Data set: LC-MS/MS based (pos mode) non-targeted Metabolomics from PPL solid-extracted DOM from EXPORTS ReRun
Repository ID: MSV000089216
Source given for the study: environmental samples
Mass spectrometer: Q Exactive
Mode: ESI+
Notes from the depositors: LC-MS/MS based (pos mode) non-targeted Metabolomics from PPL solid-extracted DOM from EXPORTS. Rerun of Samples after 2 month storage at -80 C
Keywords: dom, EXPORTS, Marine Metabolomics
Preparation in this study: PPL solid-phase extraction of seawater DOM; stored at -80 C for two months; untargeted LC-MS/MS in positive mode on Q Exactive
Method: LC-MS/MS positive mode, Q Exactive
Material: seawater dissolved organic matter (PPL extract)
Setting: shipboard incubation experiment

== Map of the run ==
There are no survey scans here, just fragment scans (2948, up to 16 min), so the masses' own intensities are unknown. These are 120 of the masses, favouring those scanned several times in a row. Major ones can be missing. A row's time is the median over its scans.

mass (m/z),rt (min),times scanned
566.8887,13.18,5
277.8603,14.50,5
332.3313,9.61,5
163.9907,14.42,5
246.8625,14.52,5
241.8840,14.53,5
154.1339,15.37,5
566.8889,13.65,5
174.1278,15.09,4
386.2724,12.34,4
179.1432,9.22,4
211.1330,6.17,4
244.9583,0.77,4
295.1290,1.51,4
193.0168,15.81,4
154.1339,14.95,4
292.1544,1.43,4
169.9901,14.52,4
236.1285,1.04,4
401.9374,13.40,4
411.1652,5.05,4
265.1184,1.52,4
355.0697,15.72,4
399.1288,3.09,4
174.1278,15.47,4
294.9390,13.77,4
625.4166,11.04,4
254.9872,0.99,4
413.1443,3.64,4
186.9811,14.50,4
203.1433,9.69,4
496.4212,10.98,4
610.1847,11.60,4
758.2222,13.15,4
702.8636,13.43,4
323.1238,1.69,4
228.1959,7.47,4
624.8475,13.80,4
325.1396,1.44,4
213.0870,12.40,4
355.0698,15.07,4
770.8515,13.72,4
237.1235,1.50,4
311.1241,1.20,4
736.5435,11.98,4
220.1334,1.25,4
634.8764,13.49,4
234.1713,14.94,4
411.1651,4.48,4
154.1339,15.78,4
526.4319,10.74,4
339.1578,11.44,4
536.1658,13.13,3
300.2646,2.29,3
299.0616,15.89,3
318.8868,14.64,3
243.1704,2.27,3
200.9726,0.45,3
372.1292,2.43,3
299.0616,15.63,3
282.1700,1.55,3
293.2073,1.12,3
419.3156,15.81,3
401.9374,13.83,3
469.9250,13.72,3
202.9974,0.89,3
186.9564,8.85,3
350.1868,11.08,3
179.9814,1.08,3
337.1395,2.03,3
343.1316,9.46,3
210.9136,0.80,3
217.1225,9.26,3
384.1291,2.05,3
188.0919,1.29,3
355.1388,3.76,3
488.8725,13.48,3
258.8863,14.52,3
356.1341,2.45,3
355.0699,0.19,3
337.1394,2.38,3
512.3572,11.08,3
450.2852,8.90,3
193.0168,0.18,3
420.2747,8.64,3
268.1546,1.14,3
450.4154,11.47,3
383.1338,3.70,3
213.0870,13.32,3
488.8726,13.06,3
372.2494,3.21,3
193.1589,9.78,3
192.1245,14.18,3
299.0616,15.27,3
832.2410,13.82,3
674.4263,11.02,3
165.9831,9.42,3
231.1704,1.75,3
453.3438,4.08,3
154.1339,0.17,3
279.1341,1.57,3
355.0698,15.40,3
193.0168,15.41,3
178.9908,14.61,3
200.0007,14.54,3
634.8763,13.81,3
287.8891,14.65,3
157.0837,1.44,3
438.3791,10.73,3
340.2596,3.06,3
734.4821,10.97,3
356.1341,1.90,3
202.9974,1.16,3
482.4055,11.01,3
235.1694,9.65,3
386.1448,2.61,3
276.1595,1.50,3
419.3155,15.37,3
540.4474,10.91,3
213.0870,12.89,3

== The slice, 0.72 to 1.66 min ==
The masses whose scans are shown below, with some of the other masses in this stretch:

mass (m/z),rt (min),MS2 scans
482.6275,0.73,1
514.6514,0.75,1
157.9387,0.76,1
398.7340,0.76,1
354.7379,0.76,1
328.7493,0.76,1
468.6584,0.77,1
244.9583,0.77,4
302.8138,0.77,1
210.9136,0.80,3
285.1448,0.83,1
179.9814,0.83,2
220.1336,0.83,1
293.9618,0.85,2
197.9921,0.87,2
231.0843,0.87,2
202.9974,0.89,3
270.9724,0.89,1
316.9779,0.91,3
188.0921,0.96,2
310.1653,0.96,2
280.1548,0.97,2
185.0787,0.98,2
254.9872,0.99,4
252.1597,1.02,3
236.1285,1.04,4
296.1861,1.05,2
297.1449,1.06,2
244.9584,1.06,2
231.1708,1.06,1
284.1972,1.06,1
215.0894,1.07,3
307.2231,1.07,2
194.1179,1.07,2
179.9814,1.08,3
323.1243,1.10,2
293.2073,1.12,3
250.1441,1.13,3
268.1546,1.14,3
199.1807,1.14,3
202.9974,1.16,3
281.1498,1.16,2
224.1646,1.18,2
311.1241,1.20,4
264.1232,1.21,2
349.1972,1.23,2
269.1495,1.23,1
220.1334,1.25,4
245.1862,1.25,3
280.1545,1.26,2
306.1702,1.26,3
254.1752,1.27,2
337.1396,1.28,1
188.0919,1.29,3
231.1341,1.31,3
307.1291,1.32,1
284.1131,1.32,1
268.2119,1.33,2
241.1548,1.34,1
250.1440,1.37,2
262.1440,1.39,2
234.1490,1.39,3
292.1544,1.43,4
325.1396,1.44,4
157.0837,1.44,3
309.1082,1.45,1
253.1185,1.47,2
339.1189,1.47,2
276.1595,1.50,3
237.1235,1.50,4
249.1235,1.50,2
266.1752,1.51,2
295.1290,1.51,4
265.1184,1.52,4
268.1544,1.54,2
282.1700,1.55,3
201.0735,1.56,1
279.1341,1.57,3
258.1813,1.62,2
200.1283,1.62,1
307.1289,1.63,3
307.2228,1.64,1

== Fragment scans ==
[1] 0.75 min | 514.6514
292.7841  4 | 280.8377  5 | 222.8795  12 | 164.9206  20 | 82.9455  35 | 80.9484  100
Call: Likely inorganic or metal-containing ion. Confidence 0.80.

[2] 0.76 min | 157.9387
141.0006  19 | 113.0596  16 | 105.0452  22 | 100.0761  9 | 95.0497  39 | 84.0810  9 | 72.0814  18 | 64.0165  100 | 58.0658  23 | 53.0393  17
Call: No confident formula. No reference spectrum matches.

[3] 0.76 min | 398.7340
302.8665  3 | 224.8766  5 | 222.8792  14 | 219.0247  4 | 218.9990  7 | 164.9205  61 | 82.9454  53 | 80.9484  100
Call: Likely inorganic or metal-containing ion. Confidence 0.80.

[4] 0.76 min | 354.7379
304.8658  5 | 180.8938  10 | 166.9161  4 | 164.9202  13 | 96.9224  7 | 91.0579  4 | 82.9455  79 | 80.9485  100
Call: Likely inorganic or metal-containing ion. Confidence 0.80.

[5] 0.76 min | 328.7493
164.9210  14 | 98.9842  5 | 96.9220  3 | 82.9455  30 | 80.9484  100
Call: Likely inorganic or metal-containing ion. Confidence 0.80.

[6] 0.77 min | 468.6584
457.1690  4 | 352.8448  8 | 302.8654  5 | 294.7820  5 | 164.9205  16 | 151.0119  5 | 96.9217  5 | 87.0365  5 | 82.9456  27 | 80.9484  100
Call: Likely inorganic or metal-containing ion. Confidence 0.80.

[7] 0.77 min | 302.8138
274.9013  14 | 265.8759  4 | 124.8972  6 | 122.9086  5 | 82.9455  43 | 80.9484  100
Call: Likely inorganic or metal-containing ion. Confidence 0.65.

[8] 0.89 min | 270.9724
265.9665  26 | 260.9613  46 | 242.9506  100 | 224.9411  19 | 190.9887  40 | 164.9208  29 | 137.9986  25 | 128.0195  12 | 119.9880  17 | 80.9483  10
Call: Likely inorganic or metal-containing ion. Confidence 0.80.

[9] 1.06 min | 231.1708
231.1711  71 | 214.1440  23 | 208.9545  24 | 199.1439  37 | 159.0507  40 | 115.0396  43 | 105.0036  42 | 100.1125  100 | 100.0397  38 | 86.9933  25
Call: Tentatively methyl 4-(6-aminohexylamino)-4-oxobutanoate, COC(=O)CCC(=O)NCCCCCCN (C11H22N2O3, [M+H]+). Confidence 0.54.
Candidates for C11H22N2O3 [M+H]+, with the chance of each:
0.54 methyl 4-(6-aminohexylamino)-4-oxobutanoate, COC(=O)CCC(=O)NCCCCCCN
0.06 5-(6-aminohexylamino)-5-oxopentanoic acid, NCCCCCCNC(=O)CCCC(=O)O
0.40 not listed
Assigned peaks:
100.0397: C4H6NO2+ (loss of C7H17NO)
100.1125: C6H14N+ (loss of C5H9NO3)
115.0396: C5H7O3+ (loss of C6H16N2)
199.1439: C10H19N2O2+ (loss of CH4O)
214.1440: C11H20NO3+ (loss of NH3)
231.1711: precursor

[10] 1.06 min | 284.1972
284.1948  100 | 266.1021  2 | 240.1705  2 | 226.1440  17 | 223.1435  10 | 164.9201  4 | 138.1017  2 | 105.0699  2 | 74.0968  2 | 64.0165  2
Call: Fragments with one fitting formula: 105.0699 C8H9+, 74.0968 C4H12N+. No confident formula. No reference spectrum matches.

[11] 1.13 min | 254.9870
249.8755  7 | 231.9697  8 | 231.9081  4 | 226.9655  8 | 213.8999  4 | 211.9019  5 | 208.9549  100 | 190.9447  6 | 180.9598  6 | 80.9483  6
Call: Likely inorganic or metal-containing ion. Confidence 0.80.

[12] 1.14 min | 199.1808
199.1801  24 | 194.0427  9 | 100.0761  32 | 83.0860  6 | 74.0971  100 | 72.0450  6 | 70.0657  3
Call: Likely formula C11H22N2O ([M+H]+, ion C11H23N2O+). Confidence 0.94.
Candidates for C11H22N2O [M+H]+, with the chance of each:
0.20 3-cyclohexyl-1,1-diethylurea, CCN(CC)C(=O)NC1CCCCC1
0.80 not listed
Assigned peaks:
72.0450: C3H6NO+ (loss of C8H17N)
74.0971: C4H12N+ (loss of C7H11NO)
83.0860: C6H11+ (loss of C5H12N2O)
100.0761: C5H10NO+ (loss of C6H13N)
199.1801: precursor

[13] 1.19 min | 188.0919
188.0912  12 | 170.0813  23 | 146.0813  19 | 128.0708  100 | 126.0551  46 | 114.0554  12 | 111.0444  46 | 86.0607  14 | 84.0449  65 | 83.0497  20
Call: Ion formula C8H14NO4+; adduct and structure open. Confidence 1.00.
Assigned peaks:
83.0497: C5H7O+ (loss of C3H7NO3)
84.0449: C4H6NO+ (loss of C4H8O3)
86.0607: C4H8NO+ (loss of C4H6O3)
111.0444: C6H7O2+ (loss of C2H7NO2)
114.0554: C5H8NO2+ (loss of C3H6O2)
126.0551: C6H8NO2+ (loss of C2H6O2)
128.0708: C6H10NO2+ (loss of C2H4O2)
146.0813: C6H12NO3+ (loss of C2H2O)
170.0813: C8H12NO3+ (loss of H2O)
188.0912: precursor

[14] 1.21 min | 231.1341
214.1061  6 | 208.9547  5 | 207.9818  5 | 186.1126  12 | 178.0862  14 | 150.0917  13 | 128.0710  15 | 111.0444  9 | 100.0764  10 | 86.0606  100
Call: Likely formula C10H18N2O4 ([M+H]+, ion C10H19N2O4+). Confidence 0.93.
Assigned peaks:
86.0606: C4H8NO+ (loss of C6H11NO3)
100.0764: C5H10NO+ (loss of C5H9NO3)
111.0444: C6H7O2+ (loss of C4H12N2O2)
128.0710: C6H10NO2+ (loss of C4H9NO2)
150.0917: C9H12NO+
178.0862: C10H12NO2+ (loss of 2 H2O + NH3)
186.1126: C9H16NO3+ (loss of CH3NO)

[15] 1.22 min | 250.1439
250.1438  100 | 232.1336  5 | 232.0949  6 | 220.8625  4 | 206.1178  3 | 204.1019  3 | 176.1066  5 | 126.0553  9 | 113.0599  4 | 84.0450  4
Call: Ion formula C14H20NO3+; adduct and structure open. Confidence 1.00.
Assigned peaks:
84.0450: C4H6NO+ (loss of C10H14O2)
113.0599: C6H9O2+ (loss of C8H11NO)
126.0553: C6H8NO2+ (loss of C8H12O)
176.1066: C11H14NO+ (loss of C3H6O2)
204.1019: C12H14NO2+ (loss of C2H6O)
206.1178: C12H16NO2+ (loss of C2H4O)
232.1336: C14H18NO2+ (loss of H2O)
250.1438: precursor

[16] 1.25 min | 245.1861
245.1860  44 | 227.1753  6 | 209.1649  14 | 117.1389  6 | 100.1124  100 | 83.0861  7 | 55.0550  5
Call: Likely formula C12H24N2O3 ([M+H]+, ion C12H25N2O3+). Confidence 0.99.
Candidates for C12H24N2O3 [M+H]+, with the chance of each:
0.22 6-(6-aminohexylamino)-6-oxohexanoic acid, NCCCCCCNC(=O)CCCCC(=O)O (in silico)
0.78 not listed
Assigned peaks:
55.0550: C4H7+ (loss of C8H18N2O3)
83.0861: C6H11+ (loss of C6H14N2O3)
100.1124: C6H14N+ (loss of C6H11NO3)
117.1389: C6H17N2+ (loss of C6H8O3)
209.1649: C12H21N2O+ (loss of 2 H2O)
227.1753: C12H23N2O2+ (loss of H2O)
245.1860: precursor

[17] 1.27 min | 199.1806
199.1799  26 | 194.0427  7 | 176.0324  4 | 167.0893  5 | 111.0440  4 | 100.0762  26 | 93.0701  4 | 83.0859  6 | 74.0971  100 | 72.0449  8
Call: Likely formula C11H22N2O ([M+H]+, ion C11H23N2O+). Confidence 0.93.
Candidates for C11H22N2O [M+H]+, with the chance of each:
0.20 3-cyclohexyl-1,1-diethylurea, CCN(CC)C(=O)NC1CCCCC1
0.80 not listed
Assigned peaks:
72.0449: C3H6NO+ (loss of C8H17N)
74.0971: C4H12N+ (loss of C7H11NO)
83.0859: C6H11+ (loss of C5H12N2O)
93.0701: C7H9+
100.0762: C5H10NO+ (loss of C6H13N)
199.1799: precursor

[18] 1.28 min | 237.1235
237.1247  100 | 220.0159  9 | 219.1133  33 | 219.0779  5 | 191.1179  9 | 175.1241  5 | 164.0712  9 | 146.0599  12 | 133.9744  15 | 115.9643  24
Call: Ion formula C12H17N2O3+; adduct and structure open. Confidence 0.98.
Assigned peaks:
146.0599: C9H8NO+ (loss of C3H9NO2)
164.0712: C9H10NO2+ (loss of C3H7NO)
175.1241: C11H15N2+ (loss of CH2O3)
191.1179: C11H15N2O+ (loss of CH2O2)
219.1133: C12H15N2O2+ (loss of H2O)
237.1247: precursor

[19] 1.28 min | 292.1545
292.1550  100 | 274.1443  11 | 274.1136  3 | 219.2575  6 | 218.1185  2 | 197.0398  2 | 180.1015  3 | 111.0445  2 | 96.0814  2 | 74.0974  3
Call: Ion formula C16H22NO4+; adduct and structure open. Confidence 0.95.
Assigned peaks:
74.0974: C4H12N+
96.0814: C6H10N+ (loss of C10H12O4)
111.0445: C6H7O2+ (loss of C10H15NO2)
180.1015: C10H14NO2+ (loss of C6H8O2)
218.1185: C13H16NO2+ (loss of C3H6O2)
274.1443: C16H20NO3+ (loss of H2O)
292.1550: precursor

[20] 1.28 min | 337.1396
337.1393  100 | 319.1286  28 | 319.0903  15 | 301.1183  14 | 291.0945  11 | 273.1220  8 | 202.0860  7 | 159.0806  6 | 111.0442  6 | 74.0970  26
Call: Best ion formula, uncertain: C16H21N2O6+. Confidence 0.67.
Assigned peaks:
74.0970: C4H12N+
111.0442: C6H7O2+
159.0806: C11H11O+ (loss of C5H10N2O5)
202.0860: C12H12NO2+ (loss of C4H9NO4)
273.1220: C12H19NO6+•
301.1183: C16H17N2O4+ (loss of 2 H2O)
337.1393: precursor

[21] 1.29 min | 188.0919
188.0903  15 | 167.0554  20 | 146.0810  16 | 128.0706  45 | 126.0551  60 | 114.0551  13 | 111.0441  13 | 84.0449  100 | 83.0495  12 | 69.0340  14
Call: Ion formula C8H14NO4+; adduct and structure open. Confidence 1.00.
Assigned peaks:
69.0340: C4H5O+ (loss of C4H9NO3)
83.0495: C5H7O+ (loss of C3H7NO3)
84.0449: C4H6NO+ (loss of C4H8O3)
111.0441: C6H7O2+ (loss of C2H7NO2)
114.0551: C5H8NO2+ (loss of C3H6O2)
126.0551: C6H8NO2+ (loss of C2H6O2)
128.0706: C6H10NO2+ (loss of C2H4O2)
146.0810: C6H12NO3+ (loss of C2H2O)
188.0903: precursor

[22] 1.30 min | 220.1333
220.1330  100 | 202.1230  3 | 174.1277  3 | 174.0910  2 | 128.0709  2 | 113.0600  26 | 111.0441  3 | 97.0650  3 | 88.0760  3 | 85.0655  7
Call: Ion formula C13H18NO2+; adduct and structure open. Confidence 0.99.
Assigned peaks:
85.0655: C5H9O+ (loss of C8H9NO)
88.0760: C4H10NO+ (loss of C9H8O)
97.0650: C6H9O+ (loss of C7H9NO)
111.0441: C6H7O2+ (loss of C7H11N)
113.0600: C6H9O2+ (loss of C7H9N)
128.0709: C6H10NO2+ (loss of C7H8)
174.0910: C11H12NO+ (loss of C2H6O)
174.1277: C12H16N+ (loss of CH2O2)
202.1230: C13H16NO+ (loss of H2O)
220.1330: precursor

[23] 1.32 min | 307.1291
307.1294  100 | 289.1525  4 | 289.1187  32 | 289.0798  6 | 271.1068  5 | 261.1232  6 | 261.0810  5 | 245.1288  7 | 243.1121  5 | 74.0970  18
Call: Ion formula C15H19N2O5+; adduct and structure open. Confidence 0.99.
Assigned peaks:
74.0970: C4H12N+
245.1288: C14H17N2O2+ (loss of CH2O3)
261.1232: C14H17N2O3+ (loss of CH2O2)
289.1187: C15H17N2O4+ (loss of H2O)
307.1294: precursor

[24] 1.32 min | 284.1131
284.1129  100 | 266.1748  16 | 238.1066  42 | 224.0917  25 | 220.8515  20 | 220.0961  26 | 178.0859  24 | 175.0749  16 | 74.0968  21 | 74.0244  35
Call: Likely formula C13H17NO6 ([M+H]+, ion C13H18NO6+). Confidence 0.93. Class: Carboxylic acids and derivatives.
Candidates for C13H17NO6 [M+H]+, with the chance of each:
0.10 CC1(C)CC(=O)C(C=NC(CC(=O)O)C(=O)O)C(=O)C1
0.09 CC(=CC=CC(=O)O)C1CNC(C(=O)O)C1CC(=O)O (in silico)
0.81 not listed
Assigned peaks:
74.0244: C2H4NO2+
74.0968: C4H12N+
175.0749: C11H11O2+ (loss of C2H7NO4)
178.0859: C10H12NO2+ (loss of C3H6O4)
224.0917: C11H14NO4+ (loss of C2H4O2)
284.1129: precursor

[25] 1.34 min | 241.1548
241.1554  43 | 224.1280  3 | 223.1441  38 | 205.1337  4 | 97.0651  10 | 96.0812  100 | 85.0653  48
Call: Ion formula C12H21N2O3+; adduct and structure open. Confidence 1.00.
Assigned peaks:
85.0653: C5H9O+ (loss of C7H12N2O2)
96.0812: C6H10N+ (loss of C6H11NO3)
97.0651: C6H9O+ (loss of C6H12N2O2)
223.1441: C12H19N2O2+ (loss of H2O)
241.1554: precursor

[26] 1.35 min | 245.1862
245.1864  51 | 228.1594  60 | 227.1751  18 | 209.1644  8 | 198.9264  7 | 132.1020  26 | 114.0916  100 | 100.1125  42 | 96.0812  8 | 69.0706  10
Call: Likely formula C12H24N2O3 ([M+H]+, ion C12H25N2O3+). Confidence 0.94.
Candidates for C12H24N2O3 [M+H]+, with the chance of each:
0.48 N-(6-aminohexanoyl)-6-aminohexanoic acid, NCCCCCC(=O)NCCCCCC(=O)O
0.09 2-(6-aminohexanoylamino)-4-methylpentanoic acid, CC(C)CC(NC(=O)CCCCCN)C(=O)O
0.43 not listed
Assigned peaks:
69.0706: C5H9+ (loss of C7H16N2O3)
96.0812: C6H10N+ (loss of C6H15NO3)
100.1125: C6H14N+ (loss of C6H11NO3)
114.0916: C6H12NO+ (loss of C6H13NO2)
132.1020: C6H14NO2+ (loss of C6H11NO)
227.1751: C12H23N2O2+ (loss of H2O)
228.1594: C12H22NO3+ (loss of NH3)
245.1864: precursor

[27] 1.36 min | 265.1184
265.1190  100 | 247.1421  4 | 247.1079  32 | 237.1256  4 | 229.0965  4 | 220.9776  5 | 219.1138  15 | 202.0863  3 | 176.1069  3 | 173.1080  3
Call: Ion formula C13H17N2O4+; adduct and structure open. Confidence 0.99.
Assigned peaks:
173.1080: C11H13N2+ (loss of C2H4O4)
176.1069: C11H14NO+ (loss of C2H3NO3)
202.0863: C12H12NO2+ (loss of CH5NO2)
219.1138: C12H15N2O2+ (loss of CH2O2)
247.1079: C13H15N2O3+ (loss of H2O)
265.1190: precursor

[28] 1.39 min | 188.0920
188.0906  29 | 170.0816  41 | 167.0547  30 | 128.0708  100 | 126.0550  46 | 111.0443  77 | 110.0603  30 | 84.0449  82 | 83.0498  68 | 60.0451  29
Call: Ion formula C8H14NO4+; adduct and structure open. Confidence 1.00.
Assigned peaks:
60.0451: C2H6NO+ (loss of C6H8O3)
83.0498: C5H7O+ (loss of C3H7NO3)
84.0449: C4H6NO+ (loss of C4H8O3)
110.0603: C6H8NO+ (loss of C2H6O3)
111.0443: C6H7O2+ (loss of C2H7NO2)
126.0550: C6H8NO2+ (loss of C2H6O2)
128.0708: C6H10NO2+ (loss of C2H4O2)
170.0816: C8H12NO3+ (loss of H2O)
188.0906: precursor

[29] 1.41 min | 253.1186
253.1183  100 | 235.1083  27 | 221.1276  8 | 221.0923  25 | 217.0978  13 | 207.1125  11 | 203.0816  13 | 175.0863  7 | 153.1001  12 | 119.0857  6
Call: Likely formula C12H16N2O4 ([M+H]+, ion C12H17N2O4+). Confidence 0.90.
Assigned peaks:
119.0857: C9H11+ (loss of C3H6N2O4)
175.0863: C10H11N2O+ (loss of C2H6O3)
203.0816: C11H11N2O2+
207.1125: C11H15N2O2+ (loss of CH2O2)
217.0978: C12H13N2O2+ (loss of 2 H2O)
221.0923: C11H13N2O3+ (loss of CH4O)
235.1083: C12H15N2O3+ (loss of H2O)
253.1183: precursor

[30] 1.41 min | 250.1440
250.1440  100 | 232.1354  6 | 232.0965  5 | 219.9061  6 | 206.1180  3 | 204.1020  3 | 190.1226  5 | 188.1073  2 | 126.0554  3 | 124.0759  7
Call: Ion formula C14H20NO3+; adduct and structure open. Confidence 0.98.
Assigned peaks:
124.0759: C7H10NO+ (loss of C7H10O2)
126.0554: C6H8NO2+ (loss of C8H12O)
188.1073: C12H14NO+ (loss of C2H6O2)
190.1226: C12H16NO+ (loss of C2H4O2)
204.1020: C12H14NO2+ (loss of C2H6O)
206.1180: C12H16NO2+ (loss of C2H4O)
250.1440: precursor

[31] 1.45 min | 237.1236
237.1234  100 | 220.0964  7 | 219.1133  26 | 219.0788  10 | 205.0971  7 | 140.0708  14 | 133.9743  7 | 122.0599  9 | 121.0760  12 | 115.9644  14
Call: Ion formula C12H17N2O3+; adduct and structure open. Confidence 0.99.
Assigned peaks:
121.0760: C7H9N2+ (loss of C5H8O3)
122.0599: C7H8NO+ (loss of C5H9NO2)
140.0708: C7H10NO2+ (loss of C5H7NO)
205.0971: C11H13N2O2+ (loss of CH4O)
219.1133: C12H15N2O2+ (loss of H2O)
237.1234: precursor

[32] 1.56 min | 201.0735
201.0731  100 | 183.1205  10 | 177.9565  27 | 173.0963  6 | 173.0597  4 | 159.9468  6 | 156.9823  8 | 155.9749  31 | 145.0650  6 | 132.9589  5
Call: Likely inorganic or metal-containing ion. Confidence 0.80.

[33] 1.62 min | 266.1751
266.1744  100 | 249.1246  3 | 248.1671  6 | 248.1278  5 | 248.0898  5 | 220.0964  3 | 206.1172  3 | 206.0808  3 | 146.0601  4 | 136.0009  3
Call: Best ion formula, uncertain: C15H24NO3+.

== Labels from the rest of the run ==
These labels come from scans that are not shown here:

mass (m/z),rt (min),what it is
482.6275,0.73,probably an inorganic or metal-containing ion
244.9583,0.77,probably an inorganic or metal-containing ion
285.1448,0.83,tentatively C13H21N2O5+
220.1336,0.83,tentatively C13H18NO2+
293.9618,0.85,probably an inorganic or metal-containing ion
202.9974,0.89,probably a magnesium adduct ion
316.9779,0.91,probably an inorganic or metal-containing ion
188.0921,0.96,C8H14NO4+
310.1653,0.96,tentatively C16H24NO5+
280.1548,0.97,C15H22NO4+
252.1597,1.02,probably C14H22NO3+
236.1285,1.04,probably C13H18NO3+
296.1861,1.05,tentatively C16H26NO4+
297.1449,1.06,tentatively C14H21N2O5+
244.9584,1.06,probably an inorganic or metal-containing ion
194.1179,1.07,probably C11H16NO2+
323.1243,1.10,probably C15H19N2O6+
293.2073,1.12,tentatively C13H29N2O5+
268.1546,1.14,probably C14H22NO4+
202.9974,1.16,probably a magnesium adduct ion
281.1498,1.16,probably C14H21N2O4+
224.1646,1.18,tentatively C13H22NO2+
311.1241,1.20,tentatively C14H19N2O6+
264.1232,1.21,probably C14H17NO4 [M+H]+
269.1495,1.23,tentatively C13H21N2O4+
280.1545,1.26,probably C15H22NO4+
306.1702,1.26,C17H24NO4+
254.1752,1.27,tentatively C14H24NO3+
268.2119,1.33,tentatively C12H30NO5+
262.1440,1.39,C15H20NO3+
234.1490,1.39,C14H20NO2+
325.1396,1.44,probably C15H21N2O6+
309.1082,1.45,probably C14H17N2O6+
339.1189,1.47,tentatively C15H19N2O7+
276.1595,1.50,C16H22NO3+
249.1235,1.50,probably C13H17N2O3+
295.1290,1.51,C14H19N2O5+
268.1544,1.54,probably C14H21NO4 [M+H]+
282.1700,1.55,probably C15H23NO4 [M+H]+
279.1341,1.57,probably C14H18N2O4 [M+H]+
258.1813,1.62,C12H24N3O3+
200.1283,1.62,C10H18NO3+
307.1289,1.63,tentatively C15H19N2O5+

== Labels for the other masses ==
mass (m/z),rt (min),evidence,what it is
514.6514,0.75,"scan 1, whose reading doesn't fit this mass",no label
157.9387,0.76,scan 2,no label
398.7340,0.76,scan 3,probably an inorganic or metal-containing ion
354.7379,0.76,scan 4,probably an inorganic or metal-containing ion
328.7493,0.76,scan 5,probably an inorganic or metal-containing ion
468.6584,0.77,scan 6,probably an inorganic or metal-containing ion
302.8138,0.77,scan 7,probably an inorganic or metal-containing ion
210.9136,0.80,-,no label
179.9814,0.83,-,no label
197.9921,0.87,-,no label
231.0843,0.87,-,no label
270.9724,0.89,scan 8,probably an inorganic or metal-containing ion
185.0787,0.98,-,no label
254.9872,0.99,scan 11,probably an inorganic or metal-containing ion
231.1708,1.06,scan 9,"tentatively methyl 4-(6-aminohexylamino)-4-oxobutanoate, C11H22N2O3 [M+H]+, usually a lab contaminant"
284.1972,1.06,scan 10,no label
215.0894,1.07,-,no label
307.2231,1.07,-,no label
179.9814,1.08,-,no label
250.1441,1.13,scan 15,C14H20NO3+
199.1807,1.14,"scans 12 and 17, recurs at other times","probably C11H22N2O [M+H]+ (perhaps background, or a peak's tail)"
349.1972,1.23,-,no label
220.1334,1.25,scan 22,C13H18NO2+
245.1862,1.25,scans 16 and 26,probably C12H24N2O3 [M+H]+
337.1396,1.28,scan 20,tentatively C16H21N2O6+
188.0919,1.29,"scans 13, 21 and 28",C8H14NO4+
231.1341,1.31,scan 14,probably C10H18N2O4 [M+H]+
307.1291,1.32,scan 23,C15H19N2O5+
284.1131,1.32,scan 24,probably C13H17NO6 [M+H]+
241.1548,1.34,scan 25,C12H21N2O3+
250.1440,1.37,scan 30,C14H20NO3+
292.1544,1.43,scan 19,C16H22NO4+
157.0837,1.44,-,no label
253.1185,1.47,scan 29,probably C12H16N2O4 [M+H]+
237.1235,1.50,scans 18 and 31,C12H17N2O3+
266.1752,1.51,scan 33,tentatively C15H24NO3+
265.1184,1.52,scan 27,C13H17N2O4+
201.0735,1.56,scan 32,probably an inorganic or metal-containing ion
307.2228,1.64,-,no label